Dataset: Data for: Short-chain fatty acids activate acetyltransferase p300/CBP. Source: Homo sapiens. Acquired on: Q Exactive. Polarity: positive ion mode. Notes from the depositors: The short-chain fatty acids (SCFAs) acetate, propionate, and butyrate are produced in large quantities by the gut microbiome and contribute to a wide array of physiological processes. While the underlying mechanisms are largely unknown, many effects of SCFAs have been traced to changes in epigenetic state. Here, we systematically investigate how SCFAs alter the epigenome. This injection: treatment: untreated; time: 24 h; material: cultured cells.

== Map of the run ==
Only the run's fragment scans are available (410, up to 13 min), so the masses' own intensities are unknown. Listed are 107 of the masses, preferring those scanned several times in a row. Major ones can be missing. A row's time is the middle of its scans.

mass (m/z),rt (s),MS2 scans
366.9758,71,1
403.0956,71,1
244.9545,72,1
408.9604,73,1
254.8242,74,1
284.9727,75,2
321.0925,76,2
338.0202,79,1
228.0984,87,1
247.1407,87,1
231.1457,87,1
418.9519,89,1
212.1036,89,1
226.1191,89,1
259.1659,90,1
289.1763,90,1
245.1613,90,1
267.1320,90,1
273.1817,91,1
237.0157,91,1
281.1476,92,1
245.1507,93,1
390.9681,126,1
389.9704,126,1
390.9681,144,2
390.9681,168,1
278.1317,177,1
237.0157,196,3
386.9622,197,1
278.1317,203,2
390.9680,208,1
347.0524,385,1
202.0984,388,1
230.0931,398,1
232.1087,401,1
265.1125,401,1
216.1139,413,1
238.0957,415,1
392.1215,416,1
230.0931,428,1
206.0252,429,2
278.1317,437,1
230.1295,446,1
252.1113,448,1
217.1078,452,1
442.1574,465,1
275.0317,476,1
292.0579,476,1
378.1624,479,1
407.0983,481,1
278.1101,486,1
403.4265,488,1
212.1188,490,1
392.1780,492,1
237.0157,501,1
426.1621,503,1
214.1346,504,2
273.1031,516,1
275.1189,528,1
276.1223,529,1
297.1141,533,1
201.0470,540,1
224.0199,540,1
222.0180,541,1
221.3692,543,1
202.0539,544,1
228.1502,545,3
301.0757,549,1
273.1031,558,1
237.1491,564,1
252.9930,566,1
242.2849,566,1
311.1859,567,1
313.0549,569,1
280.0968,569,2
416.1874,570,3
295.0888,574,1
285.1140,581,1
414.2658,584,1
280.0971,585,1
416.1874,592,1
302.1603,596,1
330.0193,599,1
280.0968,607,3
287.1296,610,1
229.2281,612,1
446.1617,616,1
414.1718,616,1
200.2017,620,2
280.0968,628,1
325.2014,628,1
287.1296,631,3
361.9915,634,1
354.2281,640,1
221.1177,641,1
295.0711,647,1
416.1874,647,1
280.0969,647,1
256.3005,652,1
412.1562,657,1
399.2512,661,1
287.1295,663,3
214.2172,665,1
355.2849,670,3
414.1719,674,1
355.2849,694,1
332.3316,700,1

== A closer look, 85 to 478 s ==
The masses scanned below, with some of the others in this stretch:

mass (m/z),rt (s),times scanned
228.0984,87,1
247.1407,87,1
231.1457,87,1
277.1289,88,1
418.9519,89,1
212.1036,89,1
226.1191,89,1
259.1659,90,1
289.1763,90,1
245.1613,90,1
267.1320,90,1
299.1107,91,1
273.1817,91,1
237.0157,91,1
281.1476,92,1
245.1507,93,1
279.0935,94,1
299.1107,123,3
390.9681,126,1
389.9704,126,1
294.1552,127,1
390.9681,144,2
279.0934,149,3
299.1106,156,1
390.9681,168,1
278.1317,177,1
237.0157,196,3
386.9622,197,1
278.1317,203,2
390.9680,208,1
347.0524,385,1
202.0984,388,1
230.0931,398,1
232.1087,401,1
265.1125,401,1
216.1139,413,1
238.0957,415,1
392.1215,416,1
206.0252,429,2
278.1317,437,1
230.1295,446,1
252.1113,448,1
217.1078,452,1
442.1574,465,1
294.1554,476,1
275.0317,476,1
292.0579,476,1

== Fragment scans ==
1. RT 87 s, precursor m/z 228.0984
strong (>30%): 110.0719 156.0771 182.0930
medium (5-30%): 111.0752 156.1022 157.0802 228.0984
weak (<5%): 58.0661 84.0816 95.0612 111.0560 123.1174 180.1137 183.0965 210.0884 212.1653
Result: Likely 2-(1-carboxyethylamino)-3-(1H-imidazol-5-yl)propanoic acid, CC(NC(Cc1cnc[nH]1)C(=O)O)C(=O)O or a close isomer (C9H13N3O4, [M+H]+). Likely class: Carboxylic acids and derivatives.
Peak formulas, by exact mass:
- 228.0984: C9H14N3O4+ (precursor)
- 210.0884: C9H12N3O3+ (H2O lost)
- 182.0930: C8H12N3O2+ (CH2O2 lost)
- 156.1022: C8H14NO2+ (CN2O2 lost)
- 156.0771: C6H10N3O2+ (C3H4O2 lost)
- 110.0719: C5H8N3+

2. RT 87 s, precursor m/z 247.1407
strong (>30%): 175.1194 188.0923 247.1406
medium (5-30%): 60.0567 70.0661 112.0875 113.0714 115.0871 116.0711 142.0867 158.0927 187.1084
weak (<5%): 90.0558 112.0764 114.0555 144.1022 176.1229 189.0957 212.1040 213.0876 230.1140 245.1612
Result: Ion C9H19N4O4+, likely [M+H]+ of C9H18N4O4; structure open. Likely class: Carboxylic acids and derivatives.
Peak formulas, by exact mass:
- 247.1406: C9H19N4O4+ (precursor)
- 230.1140: C9H16N3O4+ (NH3 lost)
- 212.1040: C9H14N3O3+ (H2O + NH3 lost)
- 188.0923: C8H14NO4+ (CH5N3 lost)
- 187.1084: C8H15N2O3+ (CH4N2O lost)
- 175.1194: C6H15N4O2+ (C3H4O2 lost)
- 158.0927: C6H12N3O2+ (C3H7NO2 lost)
- 144.1022: C7H14NO2+
- 142.0867: C7H12NO2+
- 116.0711: C5H10NO2+
- 115.0871: C5H11N2O+
- 114.0555: C5H8NO2+
- 113.0714: C5H9N2O+
- 112.0875: C5H10N3+
- 112.0764: C6H10NO+
- 90.0558: C3H8NO2+
- 70.0661: C4H8N+
Candidates for C9H18N4O4 [M+H]+, with the chance of each:
- CC(O)C(=O)NC(CCCNC(=N)N)C(=O)O (in silico) (0.19)
- something else (0.81)

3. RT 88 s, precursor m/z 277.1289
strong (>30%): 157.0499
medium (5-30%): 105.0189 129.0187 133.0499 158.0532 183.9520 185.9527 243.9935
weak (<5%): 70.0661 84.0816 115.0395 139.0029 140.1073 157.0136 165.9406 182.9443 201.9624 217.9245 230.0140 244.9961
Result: Likely Triethyl citrate, CCOC(=O)CC(O)(CC(=O)OCC)C(=O)OCC or a close isomer (C12H20O7, [M+H]+).
Peak formulas, by exact mass:
- 105.0189: C3H5O4+
Candidates for C12H20O7 [M+H]+, with the chance of each:
- Triethyl citrate, CCOC(=O)CC(O)(CC(=O)OCC)C(=O)OCC (0.37)
- something else (0.63)

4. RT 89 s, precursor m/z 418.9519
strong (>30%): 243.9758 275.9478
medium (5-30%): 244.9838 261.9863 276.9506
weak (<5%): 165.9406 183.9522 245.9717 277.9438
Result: Reads as inorganic or metal-containing ion.

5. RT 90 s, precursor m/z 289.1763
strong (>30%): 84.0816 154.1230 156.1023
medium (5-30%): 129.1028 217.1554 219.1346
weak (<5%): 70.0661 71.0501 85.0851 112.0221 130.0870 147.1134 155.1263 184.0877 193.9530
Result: Best ion formula, uncertain: C13H25N2O5+.
Peak formulas, by exact mass:
- 219.1346: C9H19N2O4+ (C4H6O lost)
- 217.1554: C10H21N2O3+ (C3H4O2 lost)
- 156.1023: C8H14NO2+
- 154.1230: C9H16NO+
- 129.1028: C6H13N2O+
- 84.0816: C5H10N+

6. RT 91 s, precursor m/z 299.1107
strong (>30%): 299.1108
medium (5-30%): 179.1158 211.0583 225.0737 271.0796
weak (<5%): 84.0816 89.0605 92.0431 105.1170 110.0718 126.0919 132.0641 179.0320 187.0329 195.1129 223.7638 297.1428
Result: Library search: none. No formula scored well. Losses from the precursor: C2H4 to 271.0796. Small ions: 126.0919 C7H12NO+, 110.0718 C5H8N3+, 89.0605 C4H9O2+.

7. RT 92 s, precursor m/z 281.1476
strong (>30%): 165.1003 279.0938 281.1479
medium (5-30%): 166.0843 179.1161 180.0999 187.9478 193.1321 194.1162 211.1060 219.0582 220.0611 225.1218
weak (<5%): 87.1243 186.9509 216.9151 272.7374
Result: Ion C12H22N2NaO4+, likely [M+Na]+ of C12H22N2O4; structure open.

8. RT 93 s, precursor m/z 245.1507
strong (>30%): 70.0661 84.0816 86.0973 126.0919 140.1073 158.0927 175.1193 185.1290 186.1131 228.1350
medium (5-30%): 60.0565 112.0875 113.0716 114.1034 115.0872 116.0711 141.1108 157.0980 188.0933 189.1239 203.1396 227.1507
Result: Best ion formula, uncertain: C11H21N2O4+. This ion alone may not settle the call.
Peak formulas, by exact mass:
- 203.1396: C9H19N2O3+ (C2H2O lost)
- 189.1239: C8H17N2O3+ (C3H4O lost)
- 188.0933: C8H14NO4+ (C3H7N lost)
- 186.1131: C9H16NO3+ (C2H5NO lost)
- 185.1290: C9H17N2O2+ (C2H4O2 lost)
- 157.0980: C7H13N2O2+ (C4H8O2 lost)
- 140.1073: C8H14NO+
- 126.0919: C7H12NO+
- 116.0711: C5H10NO2+
- 115.0872: C5H11N2O+
- 113.0716: C5H9N2O+
- 86.0973: C5H12N+
- 84.0816: C5H10N+
- 70.0661: C4H8N+

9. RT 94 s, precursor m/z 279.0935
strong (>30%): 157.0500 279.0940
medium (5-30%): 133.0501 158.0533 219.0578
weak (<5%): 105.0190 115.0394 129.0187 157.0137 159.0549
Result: Best ion formula, uncertain: C18H16OP+. Much of the strong signal is not assigned to this ion.

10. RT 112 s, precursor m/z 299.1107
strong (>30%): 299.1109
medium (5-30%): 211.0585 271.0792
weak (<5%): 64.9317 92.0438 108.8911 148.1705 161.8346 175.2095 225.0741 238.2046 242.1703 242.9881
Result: Tentatively Triethyl citrate, CCOC(=O)CC(O)(CC(=O)OCC)C(=O)OCC (C12H20O7, [M+Na]+). Likely class: Carboxylic acids and derivatives. A better scan would help confirm this.
Peak formulas, by exact mass:
- 299.1109: C12H20NaO7+ (precursor)
- 271.0792: C10H16NaO7+ (C2H4 lost)
- 225.0741: C9H14NaO5+ (C3H6O2 lost)
- 211.0585: C8H12NaO5+ (C4H8O2 lost)
Candidates for C12H20O7 [M+Na]+, with the chance of each:
- Triethyl citrate, CCOC(=O)CC(O)(CC(=O)OCC)C(=O)OCC (0.63)
- something else (0.37)

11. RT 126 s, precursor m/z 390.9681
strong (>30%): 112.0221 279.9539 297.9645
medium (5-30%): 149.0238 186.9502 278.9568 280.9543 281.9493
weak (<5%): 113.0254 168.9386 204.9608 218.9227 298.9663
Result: Reads as inorganic or metal-containing ion.

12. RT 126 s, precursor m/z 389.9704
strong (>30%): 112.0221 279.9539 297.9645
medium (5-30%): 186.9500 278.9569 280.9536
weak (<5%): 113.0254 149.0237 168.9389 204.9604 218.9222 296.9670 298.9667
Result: Reads as inorganic or metal-containing ion.

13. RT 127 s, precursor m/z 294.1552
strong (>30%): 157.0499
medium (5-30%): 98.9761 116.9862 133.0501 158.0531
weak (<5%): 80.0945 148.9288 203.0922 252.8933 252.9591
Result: Tentatively Triethyl citrate, CCOC(=O)CC(O)(CC(=O)OCC)C(=O)OCC (C12H20O7, [M+NH4]+). Likely class: Carboxylic acids and derivatives.
Peak formulas, by exact mass:
- 203.0922: C9H15O5+ (C3H9NO2 lost)
Candidates for C12H20O7 [M+NH4]+, with the chance of each:
- Triethyl citrate, CCOC(=O)CC(O)(CC(=O)OCC)C(=O)OCC (0.68)
- triethyl 1-hydroxypropane-1,2,3-tricarboxylate, CCOC(=O)CC(C(=O)OCC)C(O)C(=O)OCC (0.03)
- something else (0.29)

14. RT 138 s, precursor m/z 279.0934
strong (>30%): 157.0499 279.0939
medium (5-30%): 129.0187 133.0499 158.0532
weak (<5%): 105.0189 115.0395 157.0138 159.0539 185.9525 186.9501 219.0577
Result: Best ion formula, uncertain: C18H16OP+. Much of the strong signal is not assigned to this ion.

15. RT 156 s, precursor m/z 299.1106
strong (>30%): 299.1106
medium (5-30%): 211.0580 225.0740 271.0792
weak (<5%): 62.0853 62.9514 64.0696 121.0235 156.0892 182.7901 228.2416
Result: [M+Na]+ of C12H20O7, probably Triethyl citrate, CCOC(=O)CC(O)(CC(=O)OCC)C(=O)OCC. Likely class: Carboxylic acids and derivatives.
Peak formulas, by exact mass:
- 299.1106: C12H20NaO7+ (precursor)
- 271.0792: C10H16NaO7+ (C2H4 lost)
- 225.0740: C9H14NaO5+ (C3H6O2 lost)
- 211.0580: C8H12NaO5+ (C4H8O2 lost)
Candidates for C12H20O7 [M+Na]+, with the chance of each:
- Triethyl citrate, CCOC(=O)CC(O)(CC(=O)OCC)C(=O)OCC (0.90)
- something else (0.10)

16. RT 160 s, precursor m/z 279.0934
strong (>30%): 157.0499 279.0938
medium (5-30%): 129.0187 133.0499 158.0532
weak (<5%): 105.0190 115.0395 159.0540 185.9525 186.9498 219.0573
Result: Best ion formula, uncertain: C18H16OP+. Much of the strong signal is not assigned to this ion.

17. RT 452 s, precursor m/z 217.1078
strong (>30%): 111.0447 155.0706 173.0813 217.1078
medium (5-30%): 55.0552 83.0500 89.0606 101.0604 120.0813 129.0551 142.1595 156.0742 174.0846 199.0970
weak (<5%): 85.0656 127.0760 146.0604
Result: Tentatively Lactone G (AA-DEG), O=C1CCCCC(=O)OCCOCCO1 (C10H16O5, [M+H]+).
Peak formulas, by exact mass:
- 217.1078: C10H17O5+ (precursor)
- 199.0970: C10H15O4+ (H2O lost)
- 173.0813: C8H13O4+ (C2H4O lost)
- 155.0706: C8H11O3+ (C2H6O2 lost)
- 129.0551: C6H9O3+ (C4H8O2 lost)
- 111.0447: C6H7O2+
- 101.0604: C5H9O2+
- 89.0606: C4H9O2+
- 83.0500: C5H7O+
- 55.0552: C4H7+
Candidates for C10H16O5 [M+H]+, with the chance of each:
- Lactone G (AA-DEG), O=C1CCCCC(=O)OCCOCCO1 (0.62)
- something else (0.38)

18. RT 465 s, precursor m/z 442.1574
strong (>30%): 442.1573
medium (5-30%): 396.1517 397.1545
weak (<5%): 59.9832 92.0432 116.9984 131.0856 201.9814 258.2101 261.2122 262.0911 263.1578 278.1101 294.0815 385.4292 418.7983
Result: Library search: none. Tentative formulas, best first: C20H29ClN3O4S+ 0.16. Losses from the precursor: CH2O2 to 396.1517.

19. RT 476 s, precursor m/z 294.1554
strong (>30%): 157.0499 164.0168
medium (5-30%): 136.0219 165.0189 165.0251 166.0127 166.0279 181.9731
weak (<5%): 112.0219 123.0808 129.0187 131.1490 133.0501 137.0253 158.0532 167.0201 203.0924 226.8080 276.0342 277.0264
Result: Ion C12H24NO7+, likely [M+NH4]+ of C12H20O7; structure open.

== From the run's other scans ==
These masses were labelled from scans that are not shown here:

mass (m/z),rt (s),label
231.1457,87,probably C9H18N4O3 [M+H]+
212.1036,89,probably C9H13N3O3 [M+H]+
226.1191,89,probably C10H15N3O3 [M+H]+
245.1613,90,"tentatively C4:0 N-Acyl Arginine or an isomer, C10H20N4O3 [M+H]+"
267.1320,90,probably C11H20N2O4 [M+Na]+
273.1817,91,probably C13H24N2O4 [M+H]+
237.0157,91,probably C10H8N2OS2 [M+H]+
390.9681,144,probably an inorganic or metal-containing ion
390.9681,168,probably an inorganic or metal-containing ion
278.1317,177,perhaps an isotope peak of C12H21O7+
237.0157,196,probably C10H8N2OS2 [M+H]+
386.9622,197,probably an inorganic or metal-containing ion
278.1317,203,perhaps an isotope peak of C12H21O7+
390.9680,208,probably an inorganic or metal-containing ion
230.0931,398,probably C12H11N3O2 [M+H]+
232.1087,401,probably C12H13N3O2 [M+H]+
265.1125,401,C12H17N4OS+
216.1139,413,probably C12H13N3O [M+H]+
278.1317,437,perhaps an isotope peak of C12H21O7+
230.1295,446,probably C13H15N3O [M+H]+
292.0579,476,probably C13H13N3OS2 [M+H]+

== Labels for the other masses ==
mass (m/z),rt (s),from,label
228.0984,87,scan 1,"likely 2-(1-carboxyethylamino)-3-(1H-imidazol-5-yl)propanoic acid or an isomer, C9H13N3O4 [M+H]+"
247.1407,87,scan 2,probably C9H18N4O4 [M+H]+
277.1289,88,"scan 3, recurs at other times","likely Triethyl citrate or an isomer, C12H20O7 [M+H]+, usually a lab contaminant (perhaps background, or a peak's tail)"
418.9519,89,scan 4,probably an inorganic or metal-containing ion
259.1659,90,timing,probably [M+H]+ of the molecule that gives 281.1476 (C12H22N2O4)
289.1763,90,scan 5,tentatively C13H25N2O5+
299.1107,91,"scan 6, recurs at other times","unknown (perhaps background, or a peak's tail)"
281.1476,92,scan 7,probably C12H22N2O4 [M+Na]+
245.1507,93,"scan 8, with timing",probably [M+H]+ of the molecule that gives 267.1320 (C11H20N2O4)
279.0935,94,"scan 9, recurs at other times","tentatively C18H16OP+ (the spectrum may be mixed) (perhaps background, or a peak's tail)"
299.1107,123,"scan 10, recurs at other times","tentatively Triethyl citrate, C12H20O7 [M+Na]+, usually a lab contaminant (perhaps background, or a peak's tail)"
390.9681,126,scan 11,probably an inorganic or metal-containing ion
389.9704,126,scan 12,probably an inorganic or metal-containing ion
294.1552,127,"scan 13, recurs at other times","tentatively Triethyl citrate, C12H20O7 [M+NH4]+, usually a lab contaminant (perhaps background, or a peak's tail)"
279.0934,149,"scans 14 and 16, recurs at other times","tentatively C18H16OP+ (the spectrum may be mixed) (perhaps background, or a peak's tail)"
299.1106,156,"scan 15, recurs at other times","likely Triethyl citrate, C12H20O7 [M+Na]+, usually a lab contaminant (perhaps background, or a peak's tail)"
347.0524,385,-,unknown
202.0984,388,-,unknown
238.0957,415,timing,probably [M+Na]+ of the molecule that gives 216.1139 (C12H13N3O)
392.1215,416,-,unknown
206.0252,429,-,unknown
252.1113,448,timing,probably [M+Na]+ of the molecule that gives 230.1295 (C13H15N3O)
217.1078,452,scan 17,"tentatively Lactone G (AA-DEG), C10H16O5 [M+H]+, usually a lab contaminant"
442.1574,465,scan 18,unknown
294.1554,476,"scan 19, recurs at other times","probably C12H20O7 [M+NH4]+ (perhaps background, or a peak's tail)"
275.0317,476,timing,probably [M+H-NH3]+ of the molecule that gives 292.0579 (C13H13N3OS2)

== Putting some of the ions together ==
- At 90 s, 2 masses probably come from one molecule, C11H20N2O4: 267.1320 [M+Na]+ and 245.1507 [M+H]+.
- At 92 s, 2 masses probably come from one molecule, C12H22N2O4: 281.1476 [M+Na]+ and 259.1659 [M+H]+.
- At 413 s, 2 masses probably come from one molecule, C12H13N3O: 216.1139 [M+H]+ and 238.0957 [M+Na]+.
- At 446 s, 2 masses probably come from one molecule, C13H15N3O: 230.1295 [M+H]+ and 252.1113 [M+Na]+.
- At 476 s, 2 masses probably come from one molecule, C13H13N3OS2: 292.0579 [M+H]+ and 275.0317 [M+H-NH3]+.